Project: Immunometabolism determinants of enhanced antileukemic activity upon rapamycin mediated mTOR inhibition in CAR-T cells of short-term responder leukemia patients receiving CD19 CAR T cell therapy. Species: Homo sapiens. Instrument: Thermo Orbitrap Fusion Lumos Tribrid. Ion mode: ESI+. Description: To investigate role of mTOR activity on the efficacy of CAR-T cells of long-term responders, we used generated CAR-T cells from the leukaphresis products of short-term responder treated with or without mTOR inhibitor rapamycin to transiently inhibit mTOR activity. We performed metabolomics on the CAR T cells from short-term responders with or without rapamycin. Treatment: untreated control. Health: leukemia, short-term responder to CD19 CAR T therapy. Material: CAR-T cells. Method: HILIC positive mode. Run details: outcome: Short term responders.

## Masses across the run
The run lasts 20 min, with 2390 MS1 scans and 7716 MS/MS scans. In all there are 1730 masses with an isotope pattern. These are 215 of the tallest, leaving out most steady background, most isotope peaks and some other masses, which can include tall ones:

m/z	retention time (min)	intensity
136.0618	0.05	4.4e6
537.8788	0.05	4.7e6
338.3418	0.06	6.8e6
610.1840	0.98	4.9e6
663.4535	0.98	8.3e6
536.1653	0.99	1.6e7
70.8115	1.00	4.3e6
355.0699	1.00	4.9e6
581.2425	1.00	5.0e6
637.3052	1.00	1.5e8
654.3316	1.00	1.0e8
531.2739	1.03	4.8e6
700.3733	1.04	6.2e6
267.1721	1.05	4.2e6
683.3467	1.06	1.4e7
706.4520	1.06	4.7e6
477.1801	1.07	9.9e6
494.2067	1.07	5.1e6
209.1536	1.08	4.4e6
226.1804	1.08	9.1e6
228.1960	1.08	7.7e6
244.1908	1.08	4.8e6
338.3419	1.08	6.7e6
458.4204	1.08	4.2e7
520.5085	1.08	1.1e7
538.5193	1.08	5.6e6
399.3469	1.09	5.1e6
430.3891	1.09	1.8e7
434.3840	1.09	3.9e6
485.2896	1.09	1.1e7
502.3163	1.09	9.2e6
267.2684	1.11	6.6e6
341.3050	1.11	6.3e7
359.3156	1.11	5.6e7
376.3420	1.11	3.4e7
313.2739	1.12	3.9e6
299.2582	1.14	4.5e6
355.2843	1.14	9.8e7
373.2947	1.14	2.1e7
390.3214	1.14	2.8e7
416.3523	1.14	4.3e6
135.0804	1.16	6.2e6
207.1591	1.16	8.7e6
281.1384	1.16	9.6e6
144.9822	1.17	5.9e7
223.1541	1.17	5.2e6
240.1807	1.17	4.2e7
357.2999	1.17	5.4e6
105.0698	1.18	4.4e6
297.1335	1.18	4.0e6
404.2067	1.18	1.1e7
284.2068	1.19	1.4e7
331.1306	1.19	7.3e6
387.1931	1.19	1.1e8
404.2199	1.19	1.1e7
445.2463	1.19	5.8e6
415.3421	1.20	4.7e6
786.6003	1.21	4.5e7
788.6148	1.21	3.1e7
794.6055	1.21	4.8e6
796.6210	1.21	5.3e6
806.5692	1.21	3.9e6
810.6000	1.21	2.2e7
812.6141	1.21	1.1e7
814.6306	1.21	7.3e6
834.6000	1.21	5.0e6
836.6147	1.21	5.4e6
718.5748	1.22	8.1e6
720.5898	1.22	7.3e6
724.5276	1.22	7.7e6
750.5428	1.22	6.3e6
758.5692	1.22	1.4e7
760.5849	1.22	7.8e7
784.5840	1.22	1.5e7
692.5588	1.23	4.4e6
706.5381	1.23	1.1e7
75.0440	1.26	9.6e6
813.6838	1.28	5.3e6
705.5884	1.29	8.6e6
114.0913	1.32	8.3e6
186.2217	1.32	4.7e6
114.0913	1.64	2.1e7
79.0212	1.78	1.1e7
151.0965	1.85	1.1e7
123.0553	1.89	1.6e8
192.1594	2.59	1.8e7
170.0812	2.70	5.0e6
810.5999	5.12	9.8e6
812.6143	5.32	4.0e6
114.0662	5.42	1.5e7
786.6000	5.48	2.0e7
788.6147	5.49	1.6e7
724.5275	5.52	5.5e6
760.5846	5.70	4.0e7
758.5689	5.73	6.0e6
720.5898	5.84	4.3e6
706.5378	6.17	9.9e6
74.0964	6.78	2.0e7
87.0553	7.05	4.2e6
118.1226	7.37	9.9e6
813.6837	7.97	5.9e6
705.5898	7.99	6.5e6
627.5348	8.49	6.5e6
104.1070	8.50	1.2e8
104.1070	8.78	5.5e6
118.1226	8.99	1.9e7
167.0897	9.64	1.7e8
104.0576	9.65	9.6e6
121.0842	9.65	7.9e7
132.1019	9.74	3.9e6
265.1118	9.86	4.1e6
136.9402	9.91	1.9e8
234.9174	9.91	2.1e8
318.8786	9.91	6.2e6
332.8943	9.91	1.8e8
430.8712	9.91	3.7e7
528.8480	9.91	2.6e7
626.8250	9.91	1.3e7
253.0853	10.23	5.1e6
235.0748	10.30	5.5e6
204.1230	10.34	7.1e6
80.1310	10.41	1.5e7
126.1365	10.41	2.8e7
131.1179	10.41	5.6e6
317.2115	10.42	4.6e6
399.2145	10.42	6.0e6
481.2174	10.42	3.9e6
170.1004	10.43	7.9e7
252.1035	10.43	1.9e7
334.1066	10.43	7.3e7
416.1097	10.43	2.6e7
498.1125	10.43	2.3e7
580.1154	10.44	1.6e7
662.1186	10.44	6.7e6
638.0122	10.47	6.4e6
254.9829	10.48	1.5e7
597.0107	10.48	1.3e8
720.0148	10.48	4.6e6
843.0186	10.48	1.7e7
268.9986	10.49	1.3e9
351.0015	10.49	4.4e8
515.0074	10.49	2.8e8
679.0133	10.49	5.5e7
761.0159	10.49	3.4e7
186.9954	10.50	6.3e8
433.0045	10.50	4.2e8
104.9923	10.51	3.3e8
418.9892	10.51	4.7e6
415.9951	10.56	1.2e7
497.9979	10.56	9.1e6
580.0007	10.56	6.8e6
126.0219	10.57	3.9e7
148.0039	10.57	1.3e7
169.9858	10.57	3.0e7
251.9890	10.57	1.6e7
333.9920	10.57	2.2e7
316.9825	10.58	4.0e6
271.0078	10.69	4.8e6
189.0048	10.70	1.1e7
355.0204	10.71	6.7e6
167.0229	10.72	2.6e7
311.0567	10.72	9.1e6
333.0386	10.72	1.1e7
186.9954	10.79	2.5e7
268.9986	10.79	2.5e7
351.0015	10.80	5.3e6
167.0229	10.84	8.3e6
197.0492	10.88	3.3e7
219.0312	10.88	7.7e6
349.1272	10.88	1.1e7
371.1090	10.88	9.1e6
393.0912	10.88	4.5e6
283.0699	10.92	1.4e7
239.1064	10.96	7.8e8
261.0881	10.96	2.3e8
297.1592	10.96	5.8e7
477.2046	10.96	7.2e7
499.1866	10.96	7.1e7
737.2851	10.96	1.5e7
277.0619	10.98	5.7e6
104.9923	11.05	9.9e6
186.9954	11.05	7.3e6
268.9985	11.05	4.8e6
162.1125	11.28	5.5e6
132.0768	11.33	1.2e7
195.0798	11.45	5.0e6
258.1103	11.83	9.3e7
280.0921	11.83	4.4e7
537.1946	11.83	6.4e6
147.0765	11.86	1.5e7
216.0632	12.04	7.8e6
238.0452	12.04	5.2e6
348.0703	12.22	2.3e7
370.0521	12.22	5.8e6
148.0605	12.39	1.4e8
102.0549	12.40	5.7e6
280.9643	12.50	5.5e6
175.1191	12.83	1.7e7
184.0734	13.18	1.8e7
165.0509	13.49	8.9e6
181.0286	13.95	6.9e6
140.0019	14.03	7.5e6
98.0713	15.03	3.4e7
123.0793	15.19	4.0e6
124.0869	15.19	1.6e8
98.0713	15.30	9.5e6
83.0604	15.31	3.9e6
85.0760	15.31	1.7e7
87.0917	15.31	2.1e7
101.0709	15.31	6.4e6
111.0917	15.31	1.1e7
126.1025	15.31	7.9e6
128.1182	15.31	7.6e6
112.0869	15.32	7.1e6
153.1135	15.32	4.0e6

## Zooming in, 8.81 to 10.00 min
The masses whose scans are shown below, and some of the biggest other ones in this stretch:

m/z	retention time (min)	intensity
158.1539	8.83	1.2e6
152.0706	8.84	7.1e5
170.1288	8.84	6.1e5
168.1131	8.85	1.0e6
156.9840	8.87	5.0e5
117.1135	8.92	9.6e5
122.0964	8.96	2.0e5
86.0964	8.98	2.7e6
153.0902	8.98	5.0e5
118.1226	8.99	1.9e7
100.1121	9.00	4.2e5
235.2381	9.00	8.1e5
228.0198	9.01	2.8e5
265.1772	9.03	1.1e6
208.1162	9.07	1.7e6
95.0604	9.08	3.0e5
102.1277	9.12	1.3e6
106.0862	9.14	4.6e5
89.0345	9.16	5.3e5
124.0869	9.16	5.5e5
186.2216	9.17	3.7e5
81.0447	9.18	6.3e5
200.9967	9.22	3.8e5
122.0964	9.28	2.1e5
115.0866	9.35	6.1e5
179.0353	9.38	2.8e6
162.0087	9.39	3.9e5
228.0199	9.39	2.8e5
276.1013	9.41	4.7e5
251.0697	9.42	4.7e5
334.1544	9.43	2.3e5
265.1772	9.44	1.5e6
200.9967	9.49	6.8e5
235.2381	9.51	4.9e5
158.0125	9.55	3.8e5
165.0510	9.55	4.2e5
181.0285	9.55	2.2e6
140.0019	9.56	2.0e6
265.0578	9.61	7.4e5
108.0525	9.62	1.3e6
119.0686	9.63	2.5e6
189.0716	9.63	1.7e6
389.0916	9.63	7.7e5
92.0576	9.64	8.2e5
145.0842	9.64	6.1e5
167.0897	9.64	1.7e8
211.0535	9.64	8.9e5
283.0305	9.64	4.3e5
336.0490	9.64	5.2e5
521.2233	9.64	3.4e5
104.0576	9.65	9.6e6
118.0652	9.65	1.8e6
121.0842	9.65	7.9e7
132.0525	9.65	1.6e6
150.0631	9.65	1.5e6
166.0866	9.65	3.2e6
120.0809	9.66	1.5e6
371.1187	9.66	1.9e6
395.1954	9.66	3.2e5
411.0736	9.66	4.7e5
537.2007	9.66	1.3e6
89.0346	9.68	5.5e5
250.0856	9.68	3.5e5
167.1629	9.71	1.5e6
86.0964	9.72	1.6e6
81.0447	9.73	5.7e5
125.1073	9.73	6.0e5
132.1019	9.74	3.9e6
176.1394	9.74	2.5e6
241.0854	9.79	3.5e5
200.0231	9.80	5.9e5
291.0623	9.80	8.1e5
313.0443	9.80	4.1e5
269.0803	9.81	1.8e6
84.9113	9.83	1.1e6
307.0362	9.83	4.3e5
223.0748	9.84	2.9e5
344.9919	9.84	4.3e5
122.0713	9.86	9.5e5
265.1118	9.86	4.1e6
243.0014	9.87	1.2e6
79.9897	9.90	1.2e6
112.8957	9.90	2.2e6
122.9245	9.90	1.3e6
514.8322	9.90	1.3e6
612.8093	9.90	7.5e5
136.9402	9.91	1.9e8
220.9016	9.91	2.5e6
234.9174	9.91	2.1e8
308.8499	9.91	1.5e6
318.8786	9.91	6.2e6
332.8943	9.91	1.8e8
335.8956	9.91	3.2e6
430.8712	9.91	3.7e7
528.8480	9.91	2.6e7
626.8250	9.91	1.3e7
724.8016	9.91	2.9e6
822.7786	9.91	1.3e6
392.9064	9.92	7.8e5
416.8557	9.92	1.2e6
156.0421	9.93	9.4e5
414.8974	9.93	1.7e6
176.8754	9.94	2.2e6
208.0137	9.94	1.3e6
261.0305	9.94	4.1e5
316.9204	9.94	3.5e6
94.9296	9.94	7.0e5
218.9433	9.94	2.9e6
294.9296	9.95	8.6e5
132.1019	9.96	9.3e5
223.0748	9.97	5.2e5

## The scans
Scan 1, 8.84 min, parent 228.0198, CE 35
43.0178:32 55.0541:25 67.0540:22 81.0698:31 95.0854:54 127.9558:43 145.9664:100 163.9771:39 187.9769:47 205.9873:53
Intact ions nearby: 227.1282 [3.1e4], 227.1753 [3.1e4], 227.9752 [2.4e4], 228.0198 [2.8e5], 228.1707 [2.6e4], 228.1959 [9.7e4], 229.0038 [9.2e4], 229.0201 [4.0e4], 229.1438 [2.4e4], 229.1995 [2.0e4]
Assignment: Reads as inorganic or metal-containing ion. This scan alone may not settle the call.

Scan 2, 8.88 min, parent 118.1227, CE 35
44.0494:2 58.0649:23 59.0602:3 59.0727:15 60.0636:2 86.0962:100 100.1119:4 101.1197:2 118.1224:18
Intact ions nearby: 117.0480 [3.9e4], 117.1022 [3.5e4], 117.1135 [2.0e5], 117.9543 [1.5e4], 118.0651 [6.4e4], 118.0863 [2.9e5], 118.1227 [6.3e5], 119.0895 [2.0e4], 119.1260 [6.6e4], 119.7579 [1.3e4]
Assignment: The ion is C6H16NO+.
Peaks: m/z 118.1224 precursor; m/z 100.1119 C6H14N+ (loss of H2O); m/z 86.0962 C5H12N+ (loss of CH4O); m/z 58.0649 C3H8N+ (loss of C3H8O)

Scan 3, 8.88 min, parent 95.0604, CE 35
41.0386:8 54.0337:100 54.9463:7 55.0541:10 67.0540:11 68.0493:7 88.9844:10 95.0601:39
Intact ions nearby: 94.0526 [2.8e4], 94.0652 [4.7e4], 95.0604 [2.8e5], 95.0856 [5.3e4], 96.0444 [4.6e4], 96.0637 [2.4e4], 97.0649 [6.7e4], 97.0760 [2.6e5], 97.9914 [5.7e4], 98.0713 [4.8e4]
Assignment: The ion is C5H7N2+.
Peaks: m/z 95.0601 precursor; m/z 68.0493 C4H6N+ (loss of HCN); m/z 55.0541 C4H7+ (loss of CN2); m/z 54.0337 C3H4N+ (loss of C2H3N); m/z 41.0386 C3H5+ (loss of C2H2N2)

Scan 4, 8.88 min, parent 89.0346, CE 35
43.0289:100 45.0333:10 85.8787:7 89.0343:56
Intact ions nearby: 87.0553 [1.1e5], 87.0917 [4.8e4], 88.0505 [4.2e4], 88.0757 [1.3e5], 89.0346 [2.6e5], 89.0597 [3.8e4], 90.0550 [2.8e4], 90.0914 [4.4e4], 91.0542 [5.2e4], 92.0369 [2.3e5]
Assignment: C2H5N2O2+; most likely C2H4N2O2 as [M+H]+. No structure assigned. Class: Carboxylic acids and derivatives.

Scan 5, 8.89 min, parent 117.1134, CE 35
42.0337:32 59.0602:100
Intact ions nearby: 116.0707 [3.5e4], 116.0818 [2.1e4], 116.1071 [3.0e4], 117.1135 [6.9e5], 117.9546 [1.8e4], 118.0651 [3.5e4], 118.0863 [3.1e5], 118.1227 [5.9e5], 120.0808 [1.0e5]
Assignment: The ion is C4H13N4+. Class: Organonitrogen compounds.
Peaks: m/z 59.0602 C2H7N2+ (loss of C2H6N2); m/z 42.0337 C2H4N+ (loss of C2H9N3)

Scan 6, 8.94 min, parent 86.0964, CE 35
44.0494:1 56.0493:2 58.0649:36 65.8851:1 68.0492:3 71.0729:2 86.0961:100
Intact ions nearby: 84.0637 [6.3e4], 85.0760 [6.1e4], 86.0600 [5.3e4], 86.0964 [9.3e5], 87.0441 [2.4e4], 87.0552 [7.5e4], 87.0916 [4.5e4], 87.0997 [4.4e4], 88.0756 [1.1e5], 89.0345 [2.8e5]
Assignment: The ion is C5H12N+.
Peaks: m/z 86.0961 precursor; m/z 58.0649 C3H8N+ (loss of C2H4); m/z 56.0493 C3H6N+ (loss of C2H6); m/z 44.0494 C2H6N+ (loss of C3H6)

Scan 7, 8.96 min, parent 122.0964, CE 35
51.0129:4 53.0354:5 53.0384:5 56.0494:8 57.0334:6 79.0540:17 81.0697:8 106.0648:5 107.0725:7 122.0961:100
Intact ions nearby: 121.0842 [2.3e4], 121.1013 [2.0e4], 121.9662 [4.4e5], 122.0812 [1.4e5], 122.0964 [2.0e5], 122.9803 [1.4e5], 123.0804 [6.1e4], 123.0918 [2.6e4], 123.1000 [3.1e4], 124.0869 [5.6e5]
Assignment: The ion is C8H12N+. Class: Pyridines and derivatives.
Peaks: m/z 122.0961 precursor; m/z 107.0725 C7H9N+•; m/z 106.0648 C7H8N+ (loss of CH4); m/z 81.0697 C6H9+ (loss of C2H3N); m/z 79.0540 C6H7+ (loss of C2H5N); m/z 56.0494 C3H6N+ (loss of C5H6); m/z 53.0384 C4H5+ (loss of C4H7N)

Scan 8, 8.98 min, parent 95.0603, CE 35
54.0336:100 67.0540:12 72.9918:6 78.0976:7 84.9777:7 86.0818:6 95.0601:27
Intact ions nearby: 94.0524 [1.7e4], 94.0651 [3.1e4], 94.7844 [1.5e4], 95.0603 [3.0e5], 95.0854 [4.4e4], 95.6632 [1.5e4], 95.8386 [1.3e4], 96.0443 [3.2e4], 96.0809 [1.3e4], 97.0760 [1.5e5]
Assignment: The ion is C5H7N2+.
Peaks: m/z 95.0601 precursor; m/z 54.0336 C3H4N+ (loss of C2H3N)

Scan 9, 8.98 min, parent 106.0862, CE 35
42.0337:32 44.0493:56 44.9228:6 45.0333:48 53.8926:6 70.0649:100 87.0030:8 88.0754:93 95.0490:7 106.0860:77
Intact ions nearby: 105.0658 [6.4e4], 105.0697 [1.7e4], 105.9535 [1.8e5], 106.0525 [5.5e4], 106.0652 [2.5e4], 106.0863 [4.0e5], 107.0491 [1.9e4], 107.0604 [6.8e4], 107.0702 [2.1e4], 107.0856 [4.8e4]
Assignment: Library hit: Diethanolamine; C4H11NO2; [M+H]+; OCCNCCO. (Organic nitrogen compounds / Organonitrogen compounds).
Peaks: m/z 106.0860 precursor; m/z 88.0754 C4H10NO+ (loss of H2O); m/z 70.0649 C4H8N+ (loss of 2 H2O); m/z 45.0333 C2H5O+ (loss of C2H7NO); m/z 44.0493 C2H6N+ (loss of C2H6O2); m/z 42.0337 C2H4N+

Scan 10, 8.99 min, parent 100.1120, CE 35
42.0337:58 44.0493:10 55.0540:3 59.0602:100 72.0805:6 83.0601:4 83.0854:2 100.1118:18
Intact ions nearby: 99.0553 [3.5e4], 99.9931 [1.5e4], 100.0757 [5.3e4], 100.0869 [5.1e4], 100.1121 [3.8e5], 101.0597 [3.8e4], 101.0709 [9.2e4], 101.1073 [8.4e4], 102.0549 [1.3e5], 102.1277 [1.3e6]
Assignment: Elutes with scan 2, and together they fit one molecule, C6H15NO, as [M+H]+ there and [M+H-H2O]+ here. That would make the ion C6H14N+.

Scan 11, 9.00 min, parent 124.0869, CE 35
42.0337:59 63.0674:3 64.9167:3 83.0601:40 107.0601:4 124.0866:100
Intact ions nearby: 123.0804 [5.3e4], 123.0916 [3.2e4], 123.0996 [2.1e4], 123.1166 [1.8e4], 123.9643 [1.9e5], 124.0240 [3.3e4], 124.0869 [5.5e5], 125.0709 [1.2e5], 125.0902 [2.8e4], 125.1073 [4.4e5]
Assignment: The ion is C6H10N3+.
Peaks: m/z 124.0866 precursor; m/z 107.0601 C6H7N2+ (loss of NH3); m/z 83.0601 C4H7N2+ (loss of C2H3N); m/z 42.0337 C2H4N+ (loss of C4H6N2)

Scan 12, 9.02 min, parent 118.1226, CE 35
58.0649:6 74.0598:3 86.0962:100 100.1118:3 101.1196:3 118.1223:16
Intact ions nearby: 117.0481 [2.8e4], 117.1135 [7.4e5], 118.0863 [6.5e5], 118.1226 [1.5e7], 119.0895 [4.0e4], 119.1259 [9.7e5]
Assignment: The ion is C6H16NO+.
Peaks: m/z 118.1223 precursor; m/z 86.0962 C5H12N+ (loss of CH4O); m/z 58.0649 C3H8N+ (loss of C3H8O)

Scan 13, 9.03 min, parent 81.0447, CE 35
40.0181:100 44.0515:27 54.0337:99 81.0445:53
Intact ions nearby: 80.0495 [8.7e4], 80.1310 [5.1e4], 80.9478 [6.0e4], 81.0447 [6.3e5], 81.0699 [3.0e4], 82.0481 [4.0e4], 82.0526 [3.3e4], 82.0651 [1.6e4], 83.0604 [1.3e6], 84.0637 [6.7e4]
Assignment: The ion is C4H5N2+.
Peaks: m/z 81.0445 precursor; m/z 54.0337 C3H4N+ (loss of HCN); m/z 40.0181 C2H2N+ (loss of C2H3N)

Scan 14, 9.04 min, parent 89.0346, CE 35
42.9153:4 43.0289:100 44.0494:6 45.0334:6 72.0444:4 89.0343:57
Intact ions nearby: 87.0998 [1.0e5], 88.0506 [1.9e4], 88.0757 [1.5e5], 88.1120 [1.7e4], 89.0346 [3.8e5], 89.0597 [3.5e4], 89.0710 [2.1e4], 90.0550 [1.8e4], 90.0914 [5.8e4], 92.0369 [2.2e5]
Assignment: C2H5N2O2+; most likely C2H4N2O2 as [M+H]+. No structure assigned. Class: Carboxylic acids and derivatives.

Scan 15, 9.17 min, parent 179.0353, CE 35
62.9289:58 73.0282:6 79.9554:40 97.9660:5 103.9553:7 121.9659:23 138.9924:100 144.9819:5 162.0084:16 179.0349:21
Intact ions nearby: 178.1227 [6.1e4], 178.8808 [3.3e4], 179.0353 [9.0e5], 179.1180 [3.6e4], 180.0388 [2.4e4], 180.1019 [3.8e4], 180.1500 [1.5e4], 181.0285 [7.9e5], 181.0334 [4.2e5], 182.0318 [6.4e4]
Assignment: Mass differences fit NH3 to 162.0084. Low-mass fragments fit 73.0282 C3H5O2+. Formula: undetermined. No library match.

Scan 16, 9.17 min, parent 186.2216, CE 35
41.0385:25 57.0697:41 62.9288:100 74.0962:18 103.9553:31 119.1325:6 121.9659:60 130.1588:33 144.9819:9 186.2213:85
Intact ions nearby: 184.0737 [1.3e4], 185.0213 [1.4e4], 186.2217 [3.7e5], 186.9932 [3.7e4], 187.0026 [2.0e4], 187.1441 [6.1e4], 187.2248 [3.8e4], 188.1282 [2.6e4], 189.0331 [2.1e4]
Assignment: The ion is C12H28N+.

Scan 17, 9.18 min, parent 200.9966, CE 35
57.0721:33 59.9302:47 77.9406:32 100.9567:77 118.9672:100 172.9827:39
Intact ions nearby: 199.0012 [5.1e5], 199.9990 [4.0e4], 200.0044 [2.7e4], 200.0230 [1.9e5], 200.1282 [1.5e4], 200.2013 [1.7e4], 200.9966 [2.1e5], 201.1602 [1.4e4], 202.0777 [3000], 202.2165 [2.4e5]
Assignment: Reads as inorganic or metal-containing ion.

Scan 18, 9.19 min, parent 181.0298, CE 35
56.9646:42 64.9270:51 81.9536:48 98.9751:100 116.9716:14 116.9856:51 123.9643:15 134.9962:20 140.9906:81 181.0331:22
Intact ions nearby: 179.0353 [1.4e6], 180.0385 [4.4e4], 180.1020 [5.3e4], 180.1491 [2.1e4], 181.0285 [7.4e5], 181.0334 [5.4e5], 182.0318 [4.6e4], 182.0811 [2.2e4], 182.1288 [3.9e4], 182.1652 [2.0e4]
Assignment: Reads as inorganic or metal-containing ion.

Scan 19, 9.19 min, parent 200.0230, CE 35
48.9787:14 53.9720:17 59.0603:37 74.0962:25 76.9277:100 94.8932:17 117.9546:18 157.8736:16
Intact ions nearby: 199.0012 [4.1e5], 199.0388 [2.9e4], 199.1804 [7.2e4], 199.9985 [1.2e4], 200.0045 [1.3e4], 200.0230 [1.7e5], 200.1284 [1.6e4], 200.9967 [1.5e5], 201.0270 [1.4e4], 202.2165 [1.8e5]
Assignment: Reads as inorganic or metal-containing ion.

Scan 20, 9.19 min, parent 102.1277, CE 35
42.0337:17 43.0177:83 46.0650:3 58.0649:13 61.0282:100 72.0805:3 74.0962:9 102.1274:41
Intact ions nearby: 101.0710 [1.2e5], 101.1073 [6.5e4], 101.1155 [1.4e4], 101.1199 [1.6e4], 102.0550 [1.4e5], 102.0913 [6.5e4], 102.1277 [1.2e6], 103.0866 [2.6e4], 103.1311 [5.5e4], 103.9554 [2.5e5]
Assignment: The ion is C6H16N+. Much of the strong signal is not assigned to this ion.

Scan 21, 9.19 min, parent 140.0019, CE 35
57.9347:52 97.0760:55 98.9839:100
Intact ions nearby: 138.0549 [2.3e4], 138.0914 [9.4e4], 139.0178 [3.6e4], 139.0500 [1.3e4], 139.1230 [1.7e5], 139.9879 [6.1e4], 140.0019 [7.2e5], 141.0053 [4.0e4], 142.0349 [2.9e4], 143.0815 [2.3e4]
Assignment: Reads as inorganic or metal-containing ion. This scan alone may not settle the call.

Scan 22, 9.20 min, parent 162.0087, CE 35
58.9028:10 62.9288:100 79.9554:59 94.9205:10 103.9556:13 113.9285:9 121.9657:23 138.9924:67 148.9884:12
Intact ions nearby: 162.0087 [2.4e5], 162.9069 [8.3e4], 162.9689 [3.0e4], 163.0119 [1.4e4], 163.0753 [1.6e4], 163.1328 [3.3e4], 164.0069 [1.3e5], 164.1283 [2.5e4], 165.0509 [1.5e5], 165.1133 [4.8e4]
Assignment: Reads as inorganic or metal-containing ion.

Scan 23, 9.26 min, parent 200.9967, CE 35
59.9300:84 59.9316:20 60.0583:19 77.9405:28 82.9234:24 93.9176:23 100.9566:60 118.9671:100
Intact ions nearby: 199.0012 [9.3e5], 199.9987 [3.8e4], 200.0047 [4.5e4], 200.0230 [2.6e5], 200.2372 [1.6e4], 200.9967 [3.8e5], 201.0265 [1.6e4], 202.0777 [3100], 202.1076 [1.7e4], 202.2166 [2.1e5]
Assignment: Reads as inorganic or metal-containing ion.

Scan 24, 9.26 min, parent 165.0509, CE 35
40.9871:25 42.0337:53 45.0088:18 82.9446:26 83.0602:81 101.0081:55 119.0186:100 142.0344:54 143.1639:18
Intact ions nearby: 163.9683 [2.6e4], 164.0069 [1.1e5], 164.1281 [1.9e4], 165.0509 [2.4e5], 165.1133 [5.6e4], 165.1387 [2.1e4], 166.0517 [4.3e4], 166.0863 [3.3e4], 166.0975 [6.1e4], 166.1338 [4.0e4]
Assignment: Formula: undetermined. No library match.

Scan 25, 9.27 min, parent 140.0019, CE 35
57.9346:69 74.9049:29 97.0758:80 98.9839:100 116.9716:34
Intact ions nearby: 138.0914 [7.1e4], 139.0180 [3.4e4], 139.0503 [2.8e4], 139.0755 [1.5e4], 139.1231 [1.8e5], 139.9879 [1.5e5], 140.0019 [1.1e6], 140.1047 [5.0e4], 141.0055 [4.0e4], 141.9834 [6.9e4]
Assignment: Reads as inorganic or metal-containing ion.

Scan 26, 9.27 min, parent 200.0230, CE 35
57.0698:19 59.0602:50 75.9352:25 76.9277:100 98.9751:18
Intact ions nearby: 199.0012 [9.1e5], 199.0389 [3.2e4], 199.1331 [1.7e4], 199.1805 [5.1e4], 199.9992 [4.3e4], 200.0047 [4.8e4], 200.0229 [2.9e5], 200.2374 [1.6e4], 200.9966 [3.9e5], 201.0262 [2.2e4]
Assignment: Reads as inorganic or metal-containing ion.

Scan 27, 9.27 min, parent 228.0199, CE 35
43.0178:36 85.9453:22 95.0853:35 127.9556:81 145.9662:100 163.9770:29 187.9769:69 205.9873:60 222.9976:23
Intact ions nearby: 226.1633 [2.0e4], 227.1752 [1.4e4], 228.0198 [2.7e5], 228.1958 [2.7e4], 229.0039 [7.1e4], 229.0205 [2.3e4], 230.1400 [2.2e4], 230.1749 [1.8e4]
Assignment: Reads as inorganic or metal-containing ion. This scan alone may not settle the call.

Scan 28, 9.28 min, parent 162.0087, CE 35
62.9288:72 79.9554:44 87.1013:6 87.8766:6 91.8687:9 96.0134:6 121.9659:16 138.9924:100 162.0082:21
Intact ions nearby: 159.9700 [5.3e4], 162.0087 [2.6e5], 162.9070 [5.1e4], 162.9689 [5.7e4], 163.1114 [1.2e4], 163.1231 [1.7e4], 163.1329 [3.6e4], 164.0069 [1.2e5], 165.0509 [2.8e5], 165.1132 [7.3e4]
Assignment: Reads as inorganic or metal-containing ion.

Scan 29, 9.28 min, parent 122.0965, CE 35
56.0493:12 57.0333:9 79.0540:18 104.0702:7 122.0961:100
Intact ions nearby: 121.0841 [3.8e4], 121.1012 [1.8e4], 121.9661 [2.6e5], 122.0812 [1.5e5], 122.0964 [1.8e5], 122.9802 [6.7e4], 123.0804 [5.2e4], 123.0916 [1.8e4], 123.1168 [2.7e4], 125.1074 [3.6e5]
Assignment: C8H12N+; most likely C8H11N as [M+H]+. No structure assigned. The spectrum may be mixed.
Peaks: m/z 122.0961 precursor; m/z 79.0540 C6H7+ (loss of C2H5N); m/z 56.0493 C3H6N+ (loss of C5H6)

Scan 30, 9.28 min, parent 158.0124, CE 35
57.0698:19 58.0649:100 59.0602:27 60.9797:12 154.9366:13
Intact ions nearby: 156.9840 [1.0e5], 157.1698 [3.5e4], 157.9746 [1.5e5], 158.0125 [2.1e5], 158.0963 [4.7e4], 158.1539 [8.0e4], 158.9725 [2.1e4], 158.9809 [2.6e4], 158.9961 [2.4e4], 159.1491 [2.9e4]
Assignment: Formula: undetermined. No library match. The spectrum may be mixed.

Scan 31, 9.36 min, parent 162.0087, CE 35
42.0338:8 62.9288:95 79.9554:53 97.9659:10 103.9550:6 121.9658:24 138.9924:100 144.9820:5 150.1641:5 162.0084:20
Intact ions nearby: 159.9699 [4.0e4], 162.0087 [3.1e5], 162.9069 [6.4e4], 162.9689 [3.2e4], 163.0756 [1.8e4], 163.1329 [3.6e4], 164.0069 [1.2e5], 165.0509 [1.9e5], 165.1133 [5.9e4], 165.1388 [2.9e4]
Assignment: Reads as inorganic or metal-containing ion.

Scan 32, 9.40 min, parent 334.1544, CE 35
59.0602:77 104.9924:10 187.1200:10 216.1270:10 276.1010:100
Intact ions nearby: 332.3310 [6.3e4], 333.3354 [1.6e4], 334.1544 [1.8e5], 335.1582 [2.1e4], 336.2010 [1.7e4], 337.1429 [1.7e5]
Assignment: Tentative composition C12H24N5O4S+.
Peaks: m/z 276.1010 C10H18N3O4S+ (loss of C2H6N2); m/z 216.1270 C8H18N5S+ (loss of C4H6O4); m/z 59.0602 C2H7N2+

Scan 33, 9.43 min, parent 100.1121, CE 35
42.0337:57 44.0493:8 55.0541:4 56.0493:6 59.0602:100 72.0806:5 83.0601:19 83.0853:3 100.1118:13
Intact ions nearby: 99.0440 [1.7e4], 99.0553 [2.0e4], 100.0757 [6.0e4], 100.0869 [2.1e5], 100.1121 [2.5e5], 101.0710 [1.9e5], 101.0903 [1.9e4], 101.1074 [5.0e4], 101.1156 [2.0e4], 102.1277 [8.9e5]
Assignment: This mass peaks at the same time as that of scan 2, and the two masses fit one molecule, C6H15NO, as [M+H]+ there and [M+H-H2O]+ here. So this ion is probably C6H14N+.

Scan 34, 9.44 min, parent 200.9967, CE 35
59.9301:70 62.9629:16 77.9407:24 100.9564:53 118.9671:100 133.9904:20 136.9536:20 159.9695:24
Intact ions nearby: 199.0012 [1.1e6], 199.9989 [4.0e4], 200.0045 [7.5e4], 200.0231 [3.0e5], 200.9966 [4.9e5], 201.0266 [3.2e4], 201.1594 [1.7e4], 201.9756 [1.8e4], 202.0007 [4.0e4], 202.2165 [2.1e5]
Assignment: Reads as inorganic or metal-containing ion.

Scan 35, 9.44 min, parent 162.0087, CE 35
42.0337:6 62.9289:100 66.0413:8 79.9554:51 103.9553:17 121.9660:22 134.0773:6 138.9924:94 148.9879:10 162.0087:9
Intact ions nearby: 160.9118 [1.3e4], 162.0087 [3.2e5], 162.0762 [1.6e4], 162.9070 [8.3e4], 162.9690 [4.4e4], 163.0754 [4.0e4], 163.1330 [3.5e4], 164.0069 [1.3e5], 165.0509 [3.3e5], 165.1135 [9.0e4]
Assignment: Reads as inorganic or metal-containing ion.

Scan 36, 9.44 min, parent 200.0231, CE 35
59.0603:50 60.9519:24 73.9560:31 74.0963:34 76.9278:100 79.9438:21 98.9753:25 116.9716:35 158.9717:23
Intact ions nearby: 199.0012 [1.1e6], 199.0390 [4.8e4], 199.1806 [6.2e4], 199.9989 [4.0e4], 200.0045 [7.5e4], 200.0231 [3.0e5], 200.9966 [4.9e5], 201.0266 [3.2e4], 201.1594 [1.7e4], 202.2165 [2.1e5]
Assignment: Reads as inorganic or metal-containing ion.

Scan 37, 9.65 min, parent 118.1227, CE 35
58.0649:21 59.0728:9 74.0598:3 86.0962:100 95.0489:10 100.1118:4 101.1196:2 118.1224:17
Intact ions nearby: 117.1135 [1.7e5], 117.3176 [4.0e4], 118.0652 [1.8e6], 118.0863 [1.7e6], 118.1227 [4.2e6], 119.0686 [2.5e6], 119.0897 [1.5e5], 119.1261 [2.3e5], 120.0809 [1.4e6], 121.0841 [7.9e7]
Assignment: The ion is C6H16NO+.
Peaks: m/z 118.1224 precursor; m/z 86.0962 C5H12N+ (loss of CH4O); m/z 58.0649 C3H8N+ (loss of C3H8O)

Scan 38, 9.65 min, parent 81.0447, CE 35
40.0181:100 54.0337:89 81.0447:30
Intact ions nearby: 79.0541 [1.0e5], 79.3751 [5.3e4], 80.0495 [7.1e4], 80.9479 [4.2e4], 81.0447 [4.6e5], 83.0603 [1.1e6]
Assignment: The ion is C4H5N2+.
Peaks: m/z 81.0447 precursor; m/z 54.0337 C3H4N+ (loss of HCN); m/z 40.0181 C2H2N+ (loss of C2H3N)

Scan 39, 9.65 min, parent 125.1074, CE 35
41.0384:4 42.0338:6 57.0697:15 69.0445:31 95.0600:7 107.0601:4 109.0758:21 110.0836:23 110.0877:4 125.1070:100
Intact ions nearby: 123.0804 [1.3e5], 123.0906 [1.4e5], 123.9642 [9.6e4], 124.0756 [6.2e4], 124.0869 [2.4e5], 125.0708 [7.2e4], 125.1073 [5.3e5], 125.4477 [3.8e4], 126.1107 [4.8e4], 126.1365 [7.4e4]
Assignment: The ion is C7H13N2+. Class: Azoles.
Peaks: m/z 125.1070 precursor; m/z 109.0758 C6H9N2+ (loss of CH4); m/z 95.0600 C5H7N2+ (loss of C2H6); m/z 69.0445 C3H5N2+ (loss of C4H8); m/z 57.0697 C4H9+ (loss of C3H4N2); m/z 42.0338 C2H4N+ (loss of C5H9N); m/z 41.0384 C3H5+ (loss of C4H8N2)

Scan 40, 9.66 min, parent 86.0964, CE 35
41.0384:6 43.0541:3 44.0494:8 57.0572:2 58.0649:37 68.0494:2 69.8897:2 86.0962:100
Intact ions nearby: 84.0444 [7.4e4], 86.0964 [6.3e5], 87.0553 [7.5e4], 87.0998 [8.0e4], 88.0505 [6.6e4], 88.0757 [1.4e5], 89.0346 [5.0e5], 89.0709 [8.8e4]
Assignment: The ion is C5H12N+.
Peaks: m/z 86.0962 precursor; m/z 58.0649 C3H8N+ (loss of C2H4); m/z 44.0494 C2H6N+ (loss of C3H6); m/z 43.0541 C3H7+ (loss of C2H5N); m/z 41.0384 C3H5+ (loss of C2H7N)

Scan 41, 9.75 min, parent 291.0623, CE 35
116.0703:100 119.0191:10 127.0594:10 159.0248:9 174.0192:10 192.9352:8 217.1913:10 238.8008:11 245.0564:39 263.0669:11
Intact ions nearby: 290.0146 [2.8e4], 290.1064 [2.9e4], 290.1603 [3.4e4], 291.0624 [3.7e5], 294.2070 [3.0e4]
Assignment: C8H16N2NaO6S+; most likely C8H16N2O6S as [M+Na]+. No structure assigned. This ion alone may not settle the call.
Peaks: m/z 263.0669 C7H16N2NaO5S+ (loss of CO); m/z 245.0564 C7H14N2NaO4S+ (loss of CH2O2); m/z 174.0192 C4H9NNaO3S+ (loss of C4H7NO3); m/z 116.0703 C5H10NO2+ (loss of C3H6NNaO4S)

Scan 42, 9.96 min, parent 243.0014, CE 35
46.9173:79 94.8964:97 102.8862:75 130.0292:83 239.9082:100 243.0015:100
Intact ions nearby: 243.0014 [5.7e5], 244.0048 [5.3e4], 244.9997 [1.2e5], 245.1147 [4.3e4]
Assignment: Reads as inorganic or metal-containing ion.

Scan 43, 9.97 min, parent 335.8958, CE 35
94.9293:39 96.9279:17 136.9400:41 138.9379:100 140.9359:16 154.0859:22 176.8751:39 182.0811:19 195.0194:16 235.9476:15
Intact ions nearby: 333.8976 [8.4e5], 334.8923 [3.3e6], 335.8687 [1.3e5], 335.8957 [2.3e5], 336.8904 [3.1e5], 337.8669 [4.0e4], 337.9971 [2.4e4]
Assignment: Reads as inorganic or metal-containing ion.

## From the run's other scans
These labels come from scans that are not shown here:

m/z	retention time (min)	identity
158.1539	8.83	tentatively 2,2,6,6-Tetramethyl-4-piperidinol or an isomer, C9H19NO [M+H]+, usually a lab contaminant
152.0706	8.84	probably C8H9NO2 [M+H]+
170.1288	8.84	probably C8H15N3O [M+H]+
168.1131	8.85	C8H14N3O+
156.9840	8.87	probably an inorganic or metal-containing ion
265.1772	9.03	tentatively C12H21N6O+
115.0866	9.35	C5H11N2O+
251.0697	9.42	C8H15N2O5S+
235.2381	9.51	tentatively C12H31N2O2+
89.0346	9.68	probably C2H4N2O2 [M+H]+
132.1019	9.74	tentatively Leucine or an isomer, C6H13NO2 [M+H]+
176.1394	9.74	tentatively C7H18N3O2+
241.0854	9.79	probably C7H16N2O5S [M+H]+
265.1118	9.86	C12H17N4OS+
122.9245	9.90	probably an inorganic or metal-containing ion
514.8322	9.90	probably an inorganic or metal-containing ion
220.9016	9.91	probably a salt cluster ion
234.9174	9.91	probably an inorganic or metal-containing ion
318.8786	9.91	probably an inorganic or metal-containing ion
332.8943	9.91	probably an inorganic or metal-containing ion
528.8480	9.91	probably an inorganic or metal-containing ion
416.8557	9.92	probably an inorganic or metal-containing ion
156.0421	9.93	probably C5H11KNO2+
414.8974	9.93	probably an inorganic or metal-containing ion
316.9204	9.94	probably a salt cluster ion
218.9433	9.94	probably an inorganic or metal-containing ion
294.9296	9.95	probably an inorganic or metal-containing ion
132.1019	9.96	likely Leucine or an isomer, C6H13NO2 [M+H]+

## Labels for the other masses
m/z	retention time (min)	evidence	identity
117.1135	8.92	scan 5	C4H13N4+
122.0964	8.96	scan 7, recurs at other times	C8H12N+ (perhaps background, or a peak's tail)
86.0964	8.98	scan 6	C5H12N+
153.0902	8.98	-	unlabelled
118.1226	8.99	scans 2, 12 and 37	C6H16NO+, which with 100.1121 and 235.2381 fits [M+H]+ of C6H15NO
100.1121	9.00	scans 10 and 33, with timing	probably [M+H-H2O]+ of the molecule that gives 118.1226 (C6H15NO)
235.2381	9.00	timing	probably [2M+H]+ of the molecule that gives 118.1226 (C6H15NO)
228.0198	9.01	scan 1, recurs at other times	probably an inorganic or metal-containing ion (perhaps background, or a peak's tail)
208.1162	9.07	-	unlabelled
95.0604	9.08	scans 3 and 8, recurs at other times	C5H7N2+ (perhaps background, or a peak's tail)
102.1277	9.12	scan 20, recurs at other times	probably C6H16N+ (the spectrum may be mixed) (perhaps background, or a peak's tail)
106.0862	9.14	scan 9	putatively Diethanolamine, C4H11NO2 [M+H]+, usually a lab contaminant
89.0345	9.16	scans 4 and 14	probably C2H4N2O2 [M+H]+
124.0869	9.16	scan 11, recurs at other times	C6H10N3+ (perhaps background, or a peak's tail)
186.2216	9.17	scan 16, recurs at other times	probably C12H28N+ (perhaps background, or a peak's tail)
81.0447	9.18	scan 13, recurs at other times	C4H5N2+ (perhaps background, or a peak's tail)
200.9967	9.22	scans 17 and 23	probably an inorganic or metal-containing ion
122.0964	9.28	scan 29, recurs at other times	probably C8H11N [M+H]+ (the spectrum may be mixed) (perhaps background, or a peak's tail)
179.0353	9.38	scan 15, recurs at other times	unlabelled (perhaps background, or a peak's tail)
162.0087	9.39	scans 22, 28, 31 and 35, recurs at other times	probably an inorganic or metal-containing ion (perhaps background, or a peak's tail)
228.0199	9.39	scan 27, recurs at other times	probably an inorganic or metal-containing ion (perhaps background, or a peak's tail)
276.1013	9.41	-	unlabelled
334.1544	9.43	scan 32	tentatively C12H24N5O4S+
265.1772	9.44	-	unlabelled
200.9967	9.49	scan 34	probably an inorganic or metal-containing ion
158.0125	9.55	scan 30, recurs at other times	unlabelled (perhaps background, or a peak's tail)
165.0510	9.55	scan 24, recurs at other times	unlabelled (perhaps background, or a peak's tail)
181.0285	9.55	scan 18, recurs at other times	probably an inorganic or metal-containing ion (perhaps background, or a peak's tail)
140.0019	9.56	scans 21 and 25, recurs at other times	probably an inorganic or metal-containing ion (perhaps background, or a peak's tail)
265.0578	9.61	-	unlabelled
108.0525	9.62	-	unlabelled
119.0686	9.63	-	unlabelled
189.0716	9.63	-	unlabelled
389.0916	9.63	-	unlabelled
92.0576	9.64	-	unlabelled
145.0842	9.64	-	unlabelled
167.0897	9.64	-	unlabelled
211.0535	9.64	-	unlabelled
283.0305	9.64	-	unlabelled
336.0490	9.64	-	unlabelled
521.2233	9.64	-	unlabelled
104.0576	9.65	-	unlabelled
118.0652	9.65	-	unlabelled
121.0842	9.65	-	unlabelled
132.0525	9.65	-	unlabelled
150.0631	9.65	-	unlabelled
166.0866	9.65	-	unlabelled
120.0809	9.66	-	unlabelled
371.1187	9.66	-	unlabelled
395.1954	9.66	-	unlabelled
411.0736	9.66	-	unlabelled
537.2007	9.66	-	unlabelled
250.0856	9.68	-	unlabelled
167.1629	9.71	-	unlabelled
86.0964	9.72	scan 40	C5H12N+
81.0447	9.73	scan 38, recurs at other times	C4H5N2+ (perhaps background, or a peak's tail)
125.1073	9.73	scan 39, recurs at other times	C7H13N2+ (perhaps background, or a peak's tail)
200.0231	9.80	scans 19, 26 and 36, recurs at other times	probably an inorganic or metal-containing ion (perhaps background, or a peak's tail)
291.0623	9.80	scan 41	probably C8H16N2O6S [M+Na]+
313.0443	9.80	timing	probably [M+2Na-H]+ of the molecule that gives 291.0623 (C8H16N2O6S)
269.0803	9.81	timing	probably [M+H]+ of the molecule that gives 291.0623 (C8H16N2O6S)
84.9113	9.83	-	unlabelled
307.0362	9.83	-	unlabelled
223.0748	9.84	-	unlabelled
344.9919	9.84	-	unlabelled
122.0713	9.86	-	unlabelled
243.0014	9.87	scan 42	probably an inorganic or metal-containing ion
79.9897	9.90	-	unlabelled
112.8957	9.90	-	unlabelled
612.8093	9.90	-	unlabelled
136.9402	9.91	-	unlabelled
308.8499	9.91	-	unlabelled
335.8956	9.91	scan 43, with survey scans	probably an isotope peak of 332.8943
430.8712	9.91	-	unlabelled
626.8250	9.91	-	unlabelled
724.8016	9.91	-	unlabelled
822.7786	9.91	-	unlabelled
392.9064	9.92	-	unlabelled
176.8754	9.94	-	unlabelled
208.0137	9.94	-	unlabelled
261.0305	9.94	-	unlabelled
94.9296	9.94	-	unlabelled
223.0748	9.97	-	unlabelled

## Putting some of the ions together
- At 8.99 min, 3 masses probably come from one molecule, C6H15NO: 118.1226 [M+H]+, 100.1121 [M+H-H2O]+ and 235.2381 [2M+H]+.
- At 9.80 min, 3 masses probably come from one molecule, C8H16N2O6S: 291.0623 [M+Na]+, 269.0803 [M+H]+ and 313.0443 [M+2Na-H]+.